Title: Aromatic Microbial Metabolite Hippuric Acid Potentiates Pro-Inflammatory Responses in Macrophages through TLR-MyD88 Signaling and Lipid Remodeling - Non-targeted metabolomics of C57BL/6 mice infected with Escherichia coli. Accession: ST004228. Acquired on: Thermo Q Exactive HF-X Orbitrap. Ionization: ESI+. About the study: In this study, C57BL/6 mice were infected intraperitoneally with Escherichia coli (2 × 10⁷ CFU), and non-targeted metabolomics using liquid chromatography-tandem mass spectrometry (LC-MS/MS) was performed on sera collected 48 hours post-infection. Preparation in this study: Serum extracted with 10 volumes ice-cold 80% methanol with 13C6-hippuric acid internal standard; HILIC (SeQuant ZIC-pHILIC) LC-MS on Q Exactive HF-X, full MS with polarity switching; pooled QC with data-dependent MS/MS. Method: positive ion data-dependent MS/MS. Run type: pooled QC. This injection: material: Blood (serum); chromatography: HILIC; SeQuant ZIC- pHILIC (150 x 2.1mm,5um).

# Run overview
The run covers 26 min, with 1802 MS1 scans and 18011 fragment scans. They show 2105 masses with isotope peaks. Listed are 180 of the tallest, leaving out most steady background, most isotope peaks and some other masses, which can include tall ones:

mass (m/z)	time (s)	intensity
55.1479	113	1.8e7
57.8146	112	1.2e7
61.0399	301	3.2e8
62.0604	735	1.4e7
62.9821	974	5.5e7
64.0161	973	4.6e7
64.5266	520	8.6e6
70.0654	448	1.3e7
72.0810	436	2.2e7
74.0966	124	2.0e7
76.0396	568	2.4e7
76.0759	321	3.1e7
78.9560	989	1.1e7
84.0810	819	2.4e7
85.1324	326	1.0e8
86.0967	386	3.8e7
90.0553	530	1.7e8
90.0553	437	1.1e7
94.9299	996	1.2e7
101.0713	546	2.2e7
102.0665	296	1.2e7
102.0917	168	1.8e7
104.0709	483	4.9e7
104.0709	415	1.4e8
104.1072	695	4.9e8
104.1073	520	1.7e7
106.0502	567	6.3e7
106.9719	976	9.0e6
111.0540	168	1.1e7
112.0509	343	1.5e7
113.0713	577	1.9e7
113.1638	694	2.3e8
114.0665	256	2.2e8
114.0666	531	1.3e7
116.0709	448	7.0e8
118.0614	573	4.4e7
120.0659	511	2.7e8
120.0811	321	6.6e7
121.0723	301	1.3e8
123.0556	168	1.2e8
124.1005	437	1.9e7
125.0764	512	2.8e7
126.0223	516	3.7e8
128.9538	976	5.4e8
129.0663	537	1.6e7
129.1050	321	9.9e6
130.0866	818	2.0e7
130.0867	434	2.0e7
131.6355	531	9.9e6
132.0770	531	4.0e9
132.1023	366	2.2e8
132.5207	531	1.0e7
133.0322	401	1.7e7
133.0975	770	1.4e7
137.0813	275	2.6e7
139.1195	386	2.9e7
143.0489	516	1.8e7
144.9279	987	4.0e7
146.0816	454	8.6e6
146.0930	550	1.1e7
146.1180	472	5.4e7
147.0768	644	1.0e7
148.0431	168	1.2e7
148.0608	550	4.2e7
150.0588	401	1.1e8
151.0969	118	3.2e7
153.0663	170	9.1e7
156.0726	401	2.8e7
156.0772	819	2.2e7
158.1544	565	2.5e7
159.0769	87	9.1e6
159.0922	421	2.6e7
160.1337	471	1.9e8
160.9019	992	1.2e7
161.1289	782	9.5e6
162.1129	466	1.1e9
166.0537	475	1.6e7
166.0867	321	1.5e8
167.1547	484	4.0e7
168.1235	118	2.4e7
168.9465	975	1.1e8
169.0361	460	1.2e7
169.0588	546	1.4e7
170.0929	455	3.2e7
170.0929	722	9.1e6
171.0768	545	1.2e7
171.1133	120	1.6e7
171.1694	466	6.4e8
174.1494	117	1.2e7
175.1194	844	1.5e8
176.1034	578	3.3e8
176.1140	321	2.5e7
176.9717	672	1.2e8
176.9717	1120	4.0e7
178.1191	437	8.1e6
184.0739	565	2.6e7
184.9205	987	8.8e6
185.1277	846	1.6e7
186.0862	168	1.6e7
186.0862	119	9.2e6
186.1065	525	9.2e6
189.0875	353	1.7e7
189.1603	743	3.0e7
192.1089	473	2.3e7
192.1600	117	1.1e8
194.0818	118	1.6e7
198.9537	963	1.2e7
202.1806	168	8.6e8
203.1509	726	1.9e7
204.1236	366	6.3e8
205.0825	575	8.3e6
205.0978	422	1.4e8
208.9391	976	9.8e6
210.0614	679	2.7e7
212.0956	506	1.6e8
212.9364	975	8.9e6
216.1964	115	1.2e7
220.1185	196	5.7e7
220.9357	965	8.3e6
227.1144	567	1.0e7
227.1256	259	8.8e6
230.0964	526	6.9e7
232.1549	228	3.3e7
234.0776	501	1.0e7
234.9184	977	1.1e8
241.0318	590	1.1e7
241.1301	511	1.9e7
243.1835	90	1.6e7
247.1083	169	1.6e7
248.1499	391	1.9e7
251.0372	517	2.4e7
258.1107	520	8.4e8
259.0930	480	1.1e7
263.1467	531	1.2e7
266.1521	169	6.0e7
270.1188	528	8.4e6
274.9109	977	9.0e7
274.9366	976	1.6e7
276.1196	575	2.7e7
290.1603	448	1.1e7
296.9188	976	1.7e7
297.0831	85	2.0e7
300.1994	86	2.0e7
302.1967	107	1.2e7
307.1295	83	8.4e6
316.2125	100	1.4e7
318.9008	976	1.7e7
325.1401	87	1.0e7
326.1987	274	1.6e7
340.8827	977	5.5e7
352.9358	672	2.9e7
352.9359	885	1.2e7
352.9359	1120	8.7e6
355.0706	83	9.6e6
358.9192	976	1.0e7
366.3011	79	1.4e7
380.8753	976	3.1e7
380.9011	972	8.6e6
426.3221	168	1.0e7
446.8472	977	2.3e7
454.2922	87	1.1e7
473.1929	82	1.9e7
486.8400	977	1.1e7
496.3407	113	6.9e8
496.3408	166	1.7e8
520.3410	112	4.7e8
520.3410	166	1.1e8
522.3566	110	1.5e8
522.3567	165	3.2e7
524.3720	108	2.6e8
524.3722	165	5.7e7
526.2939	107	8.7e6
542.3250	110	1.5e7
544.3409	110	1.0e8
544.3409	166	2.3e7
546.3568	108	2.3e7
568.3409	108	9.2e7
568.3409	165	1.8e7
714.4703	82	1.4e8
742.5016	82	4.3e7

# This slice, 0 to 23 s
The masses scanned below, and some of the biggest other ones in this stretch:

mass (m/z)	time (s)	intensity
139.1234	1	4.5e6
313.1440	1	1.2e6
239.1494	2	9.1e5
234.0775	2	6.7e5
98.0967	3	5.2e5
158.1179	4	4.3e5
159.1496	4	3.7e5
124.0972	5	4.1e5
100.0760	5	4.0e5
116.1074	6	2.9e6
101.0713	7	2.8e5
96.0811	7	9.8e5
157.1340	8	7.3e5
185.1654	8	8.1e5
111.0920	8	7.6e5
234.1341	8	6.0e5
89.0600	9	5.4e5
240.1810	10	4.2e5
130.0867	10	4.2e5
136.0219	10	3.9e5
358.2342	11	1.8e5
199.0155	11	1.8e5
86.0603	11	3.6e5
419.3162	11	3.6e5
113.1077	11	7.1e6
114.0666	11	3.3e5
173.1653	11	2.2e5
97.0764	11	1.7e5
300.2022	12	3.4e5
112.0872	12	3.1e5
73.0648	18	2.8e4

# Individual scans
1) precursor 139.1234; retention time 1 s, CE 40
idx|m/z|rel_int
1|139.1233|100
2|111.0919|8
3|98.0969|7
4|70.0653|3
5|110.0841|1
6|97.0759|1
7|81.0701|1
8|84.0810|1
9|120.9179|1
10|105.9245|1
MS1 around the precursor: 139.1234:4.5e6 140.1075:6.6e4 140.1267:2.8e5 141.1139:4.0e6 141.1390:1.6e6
Ion formula C8H15N2+; adduct and structure open. Estimated probability 1.00.
Peaks: 70.0653: C4H8N+ (C4H7N lost) | 81.0701: C6H9+ (C2H6N2 lost) | 84.0810: C5H10N+ (C3H5N lost) | 97.0759: C5H9N2+ (C3H6 lost) | 98.0969: C6H12N+ (C2H3N lost) | 111.0919: C6H11N2+ (C2H4 lost) | 139.1233: C8H15N2+ (precursor)

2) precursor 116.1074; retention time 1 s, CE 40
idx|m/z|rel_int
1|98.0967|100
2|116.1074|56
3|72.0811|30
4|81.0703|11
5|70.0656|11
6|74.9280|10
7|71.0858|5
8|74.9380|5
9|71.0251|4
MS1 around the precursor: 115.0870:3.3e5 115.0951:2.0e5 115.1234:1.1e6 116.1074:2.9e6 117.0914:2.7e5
Ion formula C6H14NO+; adduct and structure open. Estimated probability 1.00.
Peaks: 70.0656: C4H8N+ (C2H6O lost) | 71.0858: C5H11+ (CH3NO lost) | 72.0811: C4H10N+ (C2H4O lost) | 81.0703: C6H9+ (H2O + NH3 lost) | 98.0967: C6H12N+ (H2O lost) | 116.1074: C6H14NO+ (precursor)

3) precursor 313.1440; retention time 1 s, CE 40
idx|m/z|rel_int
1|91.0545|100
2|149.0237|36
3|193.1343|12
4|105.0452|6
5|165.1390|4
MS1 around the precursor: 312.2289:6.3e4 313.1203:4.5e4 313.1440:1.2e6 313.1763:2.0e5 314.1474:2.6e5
By mass alone: 105.0452 C6H5N2+, 91.0545 C7H7+. Commonly read as 91.0545 (benzyl or tropylium), though other structures fit. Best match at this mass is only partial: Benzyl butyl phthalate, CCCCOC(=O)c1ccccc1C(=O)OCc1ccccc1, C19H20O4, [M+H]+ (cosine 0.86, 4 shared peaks).

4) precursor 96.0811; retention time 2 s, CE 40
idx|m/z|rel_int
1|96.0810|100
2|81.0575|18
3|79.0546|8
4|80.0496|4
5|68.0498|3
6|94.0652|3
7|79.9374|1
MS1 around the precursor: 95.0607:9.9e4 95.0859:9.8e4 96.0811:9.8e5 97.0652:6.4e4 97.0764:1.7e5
Ion C6H10N+, likely [M+H]+ of C6H9N; structure open. Estimated probability 0.94.
Peaks: 68.0498: C4H6N+ (C2H4 lost) | 79.0546: C6H7+ (NH3 lost) | 80.0496: C5H6N+ (CH4 lost) | 96.0810: C6H10N+ (precursor)
Possible structures for C6H9N [M+H]+ (probability): 2,5-Dimethyl-1H-pyrrole, Cc1ccc(C)[nH]1 0.15 | 2,4-dimethyl-1H-pyrrole, Cc1c[nH]c(C)c1 0.06 | 2,3-dimethyl-1H-pyrrole, Cc1cc[nH]c1C 0.05 | 3,4-dimethyl-1H-pyrrole, Cc1c[nH]cc1C 0.03 | not listed 0.71

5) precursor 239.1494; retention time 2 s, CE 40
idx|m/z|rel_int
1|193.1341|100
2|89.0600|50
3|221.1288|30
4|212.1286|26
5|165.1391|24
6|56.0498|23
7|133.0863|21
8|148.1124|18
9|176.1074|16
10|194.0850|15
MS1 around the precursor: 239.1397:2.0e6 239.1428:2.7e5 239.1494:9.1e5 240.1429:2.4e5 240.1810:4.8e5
Best ion formula, uncertain: C10H23O6+. Some main peaks are unassigned, so the spectrum may be mixed. The spectrum may be mixed.

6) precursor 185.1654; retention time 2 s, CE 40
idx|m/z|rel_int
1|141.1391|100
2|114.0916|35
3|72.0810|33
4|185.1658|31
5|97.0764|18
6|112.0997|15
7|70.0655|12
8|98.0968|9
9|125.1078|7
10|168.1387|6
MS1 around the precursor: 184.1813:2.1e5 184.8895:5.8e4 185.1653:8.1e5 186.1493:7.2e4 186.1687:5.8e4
Ion formula C10H21N2O+; adduct and structure open. Estimated probability 0.95.
Peaks: 70.0655: C4H8N+ | 72.0810: C4H10N+ | 97.0764: C5H9N2+ (C5H12O lost) | 98.0968: C6H12N+ (C4H9NO lost) | 114.0916: C6H12NO+ (C4H9N lost) | 125.1078: C7H13N2+ (C3H8O lost) | 141.1391: C8H17N2+ (C2H4O lost) | 168.1387: C10H18NO+ (NH3 lost) | 185.1658: C10H21N2O+ (precursor)

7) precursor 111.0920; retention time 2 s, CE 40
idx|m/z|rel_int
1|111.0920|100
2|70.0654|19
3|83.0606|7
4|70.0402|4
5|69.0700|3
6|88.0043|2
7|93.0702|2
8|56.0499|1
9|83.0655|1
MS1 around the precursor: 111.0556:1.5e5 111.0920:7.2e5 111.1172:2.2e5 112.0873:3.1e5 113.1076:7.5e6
Ion formula C6H11N2+; adduct and structure open. Estimated probability 0.99.
Peaks: 56.0499: C3H6N+ (C3H5N lost) | 69.0700: C5H9+ (CH2N2 lost) | 70.0654: C4H8N+ (C2H3N lost) | 83.0606: C4H7N2+ (C2H4 lost) | 111.0920: C6H11N2+ (precursor)

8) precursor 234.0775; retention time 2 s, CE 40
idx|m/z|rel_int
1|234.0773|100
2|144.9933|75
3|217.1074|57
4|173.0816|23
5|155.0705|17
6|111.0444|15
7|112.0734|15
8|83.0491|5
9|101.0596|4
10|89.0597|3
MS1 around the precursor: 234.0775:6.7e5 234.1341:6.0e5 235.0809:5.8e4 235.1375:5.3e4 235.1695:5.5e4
Ion C7H17NNaO4S+, likely [M+Na]+ of C7H17NO4S; structure open. Estimated probability 0.75.
Peaks: 83.0491: C5H7O+ | 89.0597: C4H9O2+ | 101.0596: C5H9O2+ | 111.0444: C6H7O2+ | 112.0734: C4H11NNaO+ | 144.9933: C3H6NaO3S+ (C4H11NO lost) | 234.0773: C7H17NNaO4S+ (precursor)
Possible structures for C7H17NO4S [M+Na]+ (probability): C[N+](C)(CCO)CCCS(=O)(=O)[O-] 0.35 | not listed 0.65

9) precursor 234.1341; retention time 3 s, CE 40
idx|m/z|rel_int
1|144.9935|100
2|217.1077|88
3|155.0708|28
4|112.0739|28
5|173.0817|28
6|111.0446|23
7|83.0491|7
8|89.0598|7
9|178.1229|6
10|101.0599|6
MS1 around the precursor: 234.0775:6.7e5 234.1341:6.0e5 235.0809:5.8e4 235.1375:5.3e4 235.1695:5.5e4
Ion formula C10H20NO5+; adduct and structure open. Estimated probability 1.00. The spectrum may be mixed.
Peaks: 83.0491: C5H7O+ | 89.0598: C4H9O2+ | 101.0599: C5H9O2+ | 111.0446: C6H7O2+ | 155.0708: C8H11O3+ | 173.0817: C8H13O4+ (C2H7NO lost) | 217.1077: C10H17O5+ (NH3 lost)

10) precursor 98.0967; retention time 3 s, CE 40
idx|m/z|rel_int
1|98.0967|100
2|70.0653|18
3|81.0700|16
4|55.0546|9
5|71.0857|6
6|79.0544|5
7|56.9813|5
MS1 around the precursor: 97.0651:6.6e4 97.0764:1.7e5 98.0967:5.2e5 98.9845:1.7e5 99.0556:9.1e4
Ion formula C6H12N+; adduct and structure open. Estimated probability 0.99.
Peaks: 55.0546: C4H7+ (C2H5N lost) | 70.0653: C4H8N+ (C2H4 lost) | 71.0857: C5H11+ (HCN lost) | 81.0700: C6H9+ (NH3 lost) | 98.0967: C6H12N+ (precursor)

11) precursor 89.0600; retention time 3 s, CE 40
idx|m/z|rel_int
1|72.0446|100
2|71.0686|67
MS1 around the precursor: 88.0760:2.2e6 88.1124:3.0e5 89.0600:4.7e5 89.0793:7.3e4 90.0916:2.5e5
Best ion formula, uncertain: C4H9O2+. May be an in-source fragment.

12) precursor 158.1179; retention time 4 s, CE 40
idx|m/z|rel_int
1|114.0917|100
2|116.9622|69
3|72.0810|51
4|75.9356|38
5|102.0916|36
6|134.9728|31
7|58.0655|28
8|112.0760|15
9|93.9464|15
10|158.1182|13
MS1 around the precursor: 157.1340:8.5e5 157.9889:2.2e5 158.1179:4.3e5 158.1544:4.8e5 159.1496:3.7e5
Ion formula C8H16NO2+; adduct and structure open. Estimated probability 0.98.
Peaks: 58.0655: C3H8N+ | 72.0810: C4H10N+ (C4H6O2 lost) | 102.0916: C5H12NO+ (C3H4O lost) | 112.0760: C6H10NO+ (C2H6O lost) | 114.0917: C6H12NO+ (C2H4O lost) | 158.1182: C8H16NO2+ (precursor)

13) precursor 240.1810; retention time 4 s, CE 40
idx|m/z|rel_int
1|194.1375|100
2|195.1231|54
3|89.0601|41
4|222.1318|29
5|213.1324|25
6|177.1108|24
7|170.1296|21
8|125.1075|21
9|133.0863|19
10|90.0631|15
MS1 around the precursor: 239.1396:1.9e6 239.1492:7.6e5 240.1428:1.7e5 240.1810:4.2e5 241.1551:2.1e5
Best ion formula, uncertain: C10H26NO5+. This spectrum alone may not be enough to confirm it.

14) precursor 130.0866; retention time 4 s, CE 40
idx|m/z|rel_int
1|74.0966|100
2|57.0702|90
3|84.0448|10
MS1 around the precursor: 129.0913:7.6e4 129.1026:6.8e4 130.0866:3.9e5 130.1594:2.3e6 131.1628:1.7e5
Ion C6H12NO2+, likely [M+H]+ of C6H11NO2; structure open. Estimated probability 0.95.
Peaks: 57.0702: C4H9+ (C2H3NO2 lost) | 74.0966: C4H12N+ (C2O2 lost) | 84.0448: C4H6NO+ (C2H6O lost)
Possible structures for C6H11NO2 [M+H]+ (probability): Pipecolic acid, O=C(O)C1CCCCN1 0.38 | N-(2-methylpropyl)-2-oxoacetamide, CC(C)CNC(=O)C=O 0.04 | not listed 0.58

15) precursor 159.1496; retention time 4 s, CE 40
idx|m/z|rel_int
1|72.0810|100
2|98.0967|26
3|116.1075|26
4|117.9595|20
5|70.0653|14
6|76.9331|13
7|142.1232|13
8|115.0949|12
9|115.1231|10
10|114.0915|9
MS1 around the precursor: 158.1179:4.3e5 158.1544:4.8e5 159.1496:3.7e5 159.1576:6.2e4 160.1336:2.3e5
Ion C8H19N2O+, likely [M+H]+ of C8H18N2O; structure open. Estimated probability 0.80.
Peaks: 70.0653: C4H8N+ (C4H11NO lost) | 72.0810: C4H10N+ (C4H9NO lost) | 98.0967: C6H12N+ (C2H7NO lost) | 114.0915: C6H12NO+ (C2H7N lost) | 115.1231: C6H15N2+ (C2H4O lost) | 116.1075: C6H14NO+ (C2H5N lost) | 142.1232: C8H16NO+ (NH3 lost)

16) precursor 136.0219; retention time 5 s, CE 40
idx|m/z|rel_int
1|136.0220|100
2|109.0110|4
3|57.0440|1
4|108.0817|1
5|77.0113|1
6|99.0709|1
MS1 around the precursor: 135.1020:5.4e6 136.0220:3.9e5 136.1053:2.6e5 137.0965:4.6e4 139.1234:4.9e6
Ion formula C7H6NS+; adduct and structure open.

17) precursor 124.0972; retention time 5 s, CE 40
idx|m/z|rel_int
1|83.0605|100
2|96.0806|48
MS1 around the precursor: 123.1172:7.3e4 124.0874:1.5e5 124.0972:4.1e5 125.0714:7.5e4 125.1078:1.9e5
Best ion formula, uncertain: C4H14NO3+. This ion alone may not settle the call.

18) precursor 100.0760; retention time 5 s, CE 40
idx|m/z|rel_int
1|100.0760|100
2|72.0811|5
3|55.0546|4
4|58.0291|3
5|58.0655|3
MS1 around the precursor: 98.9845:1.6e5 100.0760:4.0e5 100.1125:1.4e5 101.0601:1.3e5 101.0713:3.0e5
Ion formula C5H10NO+; adduct and structure open. Estimated probability 1.00.
Peaks: 55.0546: C4H7+ (CH3NO lost) | 58.0291: C2H4NO+ (C3H6 lost) | 58.0655: C3H8N+ (C2H2O lost) | 72.0811: C4H10N+ (CO lost) | 100.0760: C5H10NO+ (precursor)
Possible structures for C5H9NO [M+H]+ (probability): alpha-Valerolactam, CCCC1NC1=O 0.37 | 3-propan-2-ylaziridin-2-one, CC(C)C1NC1=O 0.16 | 1-Formylpyrrolidine, O=CN1CCCC1 0.12 | not listed 0.35

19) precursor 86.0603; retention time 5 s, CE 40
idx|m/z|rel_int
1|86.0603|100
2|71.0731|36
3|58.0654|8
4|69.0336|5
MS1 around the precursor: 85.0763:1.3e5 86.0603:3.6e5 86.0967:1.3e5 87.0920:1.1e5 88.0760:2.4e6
Ion C4H8NO+, likely [M+H]+ of C4H7NO; structure open.

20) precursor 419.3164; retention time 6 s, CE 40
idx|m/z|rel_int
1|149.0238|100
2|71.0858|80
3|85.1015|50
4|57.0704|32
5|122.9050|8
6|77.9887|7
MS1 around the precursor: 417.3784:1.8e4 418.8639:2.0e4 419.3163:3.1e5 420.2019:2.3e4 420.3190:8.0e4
Ion formula C26H43O4+; adduct and structure open. Estimated probability 1.00.
Peaks: 57.0704: C4H9+ | 71.0858: C5H11+ | 85.1015: C6H13+ | 149.0238: C8H5O3+

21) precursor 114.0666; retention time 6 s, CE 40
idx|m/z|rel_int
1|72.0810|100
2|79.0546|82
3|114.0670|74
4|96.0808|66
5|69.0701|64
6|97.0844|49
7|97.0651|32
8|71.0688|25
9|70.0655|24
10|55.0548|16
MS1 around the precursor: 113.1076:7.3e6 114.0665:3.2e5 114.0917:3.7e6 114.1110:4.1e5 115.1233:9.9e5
Best ion formula, uncertain: C4H8N3O+. The spectrum may be mixed.

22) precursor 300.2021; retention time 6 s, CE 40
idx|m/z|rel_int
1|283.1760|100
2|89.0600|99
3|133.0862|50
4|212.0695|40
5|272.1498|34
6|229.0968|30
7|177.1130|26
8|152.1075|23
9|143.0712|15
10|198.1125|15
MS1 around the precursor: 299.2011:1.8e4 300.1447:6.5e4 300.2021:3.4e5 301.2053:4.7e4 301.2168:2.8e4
Best ion formula, uncertain: C12H30NO7+. This ion alone may not settle the call. Estimated probability 0.89.
Peaks: 89.0600: C4H9O2+ | 133.0862: C6H13O3+ | 143.0712: C7H11O3+ | 152.1075: C9H14NO+ | 198.1125: C10H16NO3+ | 283.1760: C12H27O7+ (NH3 lost)

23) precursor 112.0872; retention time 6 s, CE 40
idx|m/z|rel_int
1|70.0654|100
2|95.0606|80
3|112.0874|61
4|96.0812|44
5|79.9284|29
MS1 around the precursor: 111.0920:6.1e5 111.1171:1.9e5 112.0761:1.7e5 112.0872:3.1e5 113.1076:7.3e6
Ion C5H10N3+, likely [M+H]+ of C5H9N3; structure open. Estimated probability 0.78.
Peaks: 70.0654: C4H8N+ (CH2N2 lost) | 95.0606: C5H7N2+ (NH3 lost) | 112.0874: C5H10N3+ (precursor)
Possible structures for C5H9N3 [M+H]+ (probability): Betazole, NCCc1ccn[nH]1 0.11 | not listed 0.89

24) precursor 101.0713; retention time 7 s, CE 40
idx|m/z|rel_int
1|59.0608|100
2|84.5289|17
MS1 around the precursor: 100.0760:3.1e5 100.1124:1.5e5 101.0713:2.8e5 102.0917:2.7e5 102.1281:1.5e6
Ion C4H9N2O+, likely [M+H]+ of C4H8N2O; structure open. This scan alone may not settle the call. Estimated probability 0.73.
Peaks: 59.0608: C2H7N2+ (C2H2O lost)
Possible structures for C4H8N2O [M+H]+ (probability): N-Nitrosopyrrolidine (NPYR), O=NN1CCCC1 0.29 | not listed 0.71

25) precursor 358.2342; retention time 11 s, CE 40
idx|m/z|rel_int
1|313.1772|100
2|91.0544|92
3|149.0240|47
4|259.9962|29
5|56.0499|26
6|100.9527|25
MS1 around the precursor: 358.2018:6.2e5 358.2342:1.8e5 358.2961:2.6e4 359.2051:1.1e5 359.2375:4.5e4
Losses from the precursor: C2H7N to 313.1772. By mass alone: 91.0544 C7H7+, 56.0499 C3H6N+. Commonly read as 91.0544 (benzyl or tropylium), though other structures fit. The spectrum may be mixed.

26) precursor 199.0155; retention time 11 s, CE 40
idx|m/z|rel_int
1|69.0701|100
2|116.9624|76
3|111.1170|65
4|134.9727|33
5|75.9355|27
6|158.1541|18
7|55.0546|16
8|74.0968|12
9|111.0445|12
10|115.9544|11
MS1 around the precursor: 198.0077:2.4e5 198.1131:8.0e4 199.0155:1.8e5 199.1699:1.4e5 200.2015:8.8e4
By mass alone: 111.0445 C6H7O2+, 55.0546 C4H7+. The spectrum may be mixed.

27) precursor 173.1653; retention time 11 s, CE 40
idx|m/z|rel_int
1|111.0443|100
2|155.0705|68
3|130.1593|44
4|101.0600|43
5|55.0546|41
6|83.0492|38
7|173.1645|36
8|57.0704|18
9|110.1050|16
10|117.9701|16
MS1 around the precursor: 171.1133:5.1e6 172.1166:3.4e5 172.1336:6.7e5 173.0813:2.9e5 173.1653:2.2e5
Ion C9H21N2O+, likely [M+H]+ of C9H20N2O; structure open. The spectrum may be mixed.

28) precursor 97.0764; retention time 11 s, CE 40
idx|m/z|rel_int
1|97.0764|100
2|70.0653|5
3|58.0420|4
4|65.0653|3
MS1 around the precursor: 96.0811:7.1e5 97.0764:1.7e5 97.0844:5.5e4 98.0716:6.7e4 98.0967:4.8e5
Ion formula C5H9N2+; adduct and structure open.

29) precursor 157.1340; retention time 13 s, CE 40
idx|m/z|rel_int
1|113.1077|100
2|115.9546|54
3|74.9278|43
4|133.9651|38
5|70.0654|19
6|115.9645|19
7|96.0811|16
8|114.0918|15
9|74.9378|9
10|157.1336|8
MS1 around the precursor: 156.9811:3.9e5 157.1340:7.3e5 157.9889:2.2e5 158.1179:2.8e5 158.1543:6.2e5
Ion formula C8H17N2O+; adduct and structure open. This ion alone may not settle the call. Some main peaks are unassigned, so the spectrum may be mixed.

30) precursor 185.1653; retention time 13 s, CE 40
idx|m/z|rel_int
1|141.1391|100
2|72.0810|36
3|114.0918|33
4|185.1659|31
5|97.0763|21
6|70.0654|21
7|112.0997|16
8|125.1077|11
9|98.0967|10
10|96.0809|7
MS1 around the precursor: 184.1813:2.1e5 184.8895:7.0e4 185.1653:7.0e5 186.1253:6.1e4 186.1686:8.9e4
Ion formula C10H21N2O+; adduct and structure open. Estimated probability 0.95.
Peaks: 70.0654: C4H8N+ | 72.0810: C4H10N+ | 96.0809: C6H10N+ (C4H11NO lost) | 97.0763: C5H9N2+ (C5H12O lost) | 98.0967: C6H12N+ (C4H9NO lost) | 114.0918: C6H12NO+ (C4H9N lost) | 125.1077: C7H13N2+ (C3H8O lost) | 141.1391: C8H17N2+ (C2H4O lost) | 185.1659: C10H21N2O+ (precursor)

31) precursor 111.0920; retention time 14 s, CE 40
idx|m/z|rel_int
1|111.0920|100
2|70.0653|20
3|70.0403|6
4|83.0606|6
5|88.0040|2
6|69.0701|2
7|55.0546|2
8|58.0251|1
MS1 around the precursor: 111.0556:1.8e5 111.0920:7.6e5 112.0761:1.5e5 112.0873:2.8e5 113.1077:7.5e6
Ion formula C6H11N2+; adduct and structure open. Estimated probability 0.99.
Peaks: 55.0546: C4H7+ (C2H4N2 lost) | 69.0701: C5H9+ (CH2N2 lost) | 70.0653: C4H8N+ (C2H3N lost) | 83.0606: C4H7N2+ (C2H4 lost) | 111.0920: C6H11N2+ (precursor)

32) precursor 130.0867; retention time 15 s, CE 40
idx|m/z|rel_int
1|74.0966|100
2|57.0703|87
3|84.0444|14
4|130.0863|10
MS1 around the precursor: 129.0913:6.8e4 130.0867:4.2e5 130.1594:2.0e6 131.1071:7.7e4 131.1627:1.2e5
Ion C6H12NO2+, likely [M+H]+ of C6H11NO2; structure open. Estimated probability 0.95.
Peaks: 57.0703: C4H9+ (C2H3NO2 lost) | 74.0966: C4H12N+ (C2O2 lost) | 84.0444: C4H6NO+ (C2H6O lost) | 130.0863: C6H12NO2+ (precursor)
Possible structures for C6H11NO2 [M+H]+ (probability): Pipecolic acid, O=C(O)C1CCCCN1 0.38 | N-(2-methylpropyl)-2-oxoacetamide, CC(C)CNC(=O)C=O 0.04 | not listed 0.58

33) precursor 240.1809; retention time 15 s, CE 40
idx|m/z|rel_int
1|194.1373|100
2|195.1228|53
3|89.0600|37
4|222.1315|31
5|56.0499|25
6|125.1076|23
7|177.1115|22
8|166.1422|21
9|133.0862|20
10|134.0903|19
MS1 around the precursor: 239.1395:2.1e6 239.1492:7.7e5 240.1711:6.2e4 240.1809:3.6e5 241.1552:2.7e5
Best ion formula, uncertain: C10H26NO5+. This spectrum alone may not be enough to confirm it. The spectrum may be mixed.

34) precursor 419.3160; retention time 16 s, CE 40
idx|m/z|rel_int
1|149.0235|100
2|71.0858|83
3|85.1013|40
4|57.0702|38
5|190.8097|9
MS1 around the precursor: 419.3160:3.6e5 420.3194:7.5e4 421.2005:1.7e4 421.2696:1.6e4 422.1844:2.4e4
Ion formula C26H43O4+; adduct and structure open. Estimated probability 1.00. Class: Benzene and substituted derivatives.
Peaks: 57.0702: C4H9+ | 71.0858: C5H11+ | 85.1013: C6H13+ | 149.0235: C8H5O3+

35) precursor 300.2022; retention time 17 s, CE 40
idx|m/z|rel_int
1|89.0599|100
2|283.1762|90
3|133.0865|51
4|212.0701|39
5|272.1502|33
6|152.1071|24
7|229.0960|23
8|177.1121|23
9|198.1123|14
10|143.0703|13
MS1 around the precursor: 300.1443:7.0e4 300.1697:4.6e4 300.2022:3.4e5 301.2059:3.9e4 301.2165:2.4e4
Ion formula C12H30NO7+; adduct and structure open. Estimated probability 0.99.
Peaks: 89.0599: C4H9O2+ | 133.0865: C6H13O3+ | 143.0703: C7H11O3+ | 152.1071: C9H14NO+ | 198.1123: C10H16NO3+ | 283.1762: C12H27O7+ (NH3 lost)

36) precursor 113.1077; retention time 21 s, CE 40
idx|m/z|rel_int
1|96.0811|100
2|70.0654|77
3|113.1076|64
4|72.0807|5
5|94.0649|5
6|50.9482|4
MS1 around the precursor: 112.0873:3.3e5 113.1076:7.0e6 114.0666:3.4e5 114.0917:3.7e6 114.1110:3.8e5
Ion formula C6H13N2+; adduct and structure open. Estimated probability 1.00.
Peaks: 70.0654: C4H8N+ (C2H5N lost) | 72.0807: C4H10N+ (C2H3N lost) | 96.0811: C6H10N+ (NH3 lost) | 113.1076: C6H13N2+ (precursor)

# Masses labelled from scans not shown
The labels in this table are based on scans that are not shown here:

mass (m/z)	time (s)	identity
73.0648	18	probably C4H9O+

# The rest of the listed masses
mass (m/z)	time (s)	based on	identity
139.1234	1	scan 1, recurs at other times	C8H15N2+ (perhaps background, or a peak's tail)
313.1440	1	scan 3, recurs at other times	unassigned (perhaps background, or a peak's tail)
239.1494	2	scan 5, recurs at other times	tentatively C10H23O6+ (the spectrum may be mixed) (perhaps background, or a peak's tail)
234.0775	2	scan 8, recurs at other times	probably C7H17NO4S [M+Na]+ (perhaps background, or a peak's tail)
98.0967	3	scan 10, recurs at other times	C6H12N+ (perhaps background, or a peak's tail)
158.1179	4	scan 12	C8H16NO2+
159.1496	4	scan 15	probably C8H18N2O [M+H]+
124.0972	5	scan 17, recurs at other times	tentatively C4H14NO3+ (perhaps background, or a peak's tail)
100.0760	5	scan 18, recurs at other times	C5H10NO+ (perhaps background, or a peak's tail)
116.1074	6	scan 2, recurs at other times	C6H14NO+ (perhaps background, or a peak's tail)
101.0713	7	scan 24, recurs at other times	probably C4H8N2O [M+H]+ (perhaps background, or a peak's tail)
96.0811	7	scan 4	probably C6H9N [M+H]+
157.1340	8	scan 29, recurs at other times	probably C8H17N2O+ (the spectrum may be mixed) (perhaps background, or a peak's tail)
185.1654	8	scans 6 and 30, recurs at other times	C10H21N2O+ (perhaps background, or a peak's tail)
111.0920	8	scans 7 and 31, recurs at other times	C6H11N2+ (perhaps background, or a peak's tail)
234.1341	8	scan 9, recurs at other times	C10H20NO5+ (the spectrum may be mixed) (perhaps background, or a peak's tail)
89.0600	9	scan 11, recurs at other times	tentatively C4H9O2+ (perhaps background, or a peak's tail)
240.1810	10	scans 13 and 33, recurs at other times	tentatively C10H26NO5+ (perhaps background, or a peak's tail)
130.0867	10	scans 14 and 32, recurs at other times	probably C6H11NO2 [M+H]+ (perhaps background, or a peak's tail)
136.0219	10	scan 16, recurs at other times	probably C7H6NS+ (perhaps background, or a peak's tail)
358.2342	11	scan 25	unassigned
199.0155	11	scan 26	unassigned
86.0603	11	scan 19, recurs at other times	probably C4H7NO [M+H]+ (perhaps background, or a peak's tail)
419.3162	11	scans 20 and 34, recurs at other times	C26H43O4+ (perhaps background, or a peak's tail)
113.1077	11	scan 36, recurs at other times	C6H13N2+ (perhaps background, or a peak's tail)
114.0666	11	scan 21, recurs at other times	tentatively C4H8N3O+ (the spectrum may be mixed) (perhaps background, or a peak's tail)
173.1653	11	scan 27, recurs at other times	probably C9H20N2O [M+H]+ (the spectrum may be mixed) (perhaps background, or a peak's tail)
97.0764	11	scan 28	probably C5H9N2+
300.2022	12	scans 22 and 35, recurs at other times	tentatively C12H30NO7+ (perhaps background, or a peak's tail)
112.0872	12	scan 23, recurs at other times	probably C5H9N3 [M+H]+ (perhaps background, or a peak's tail)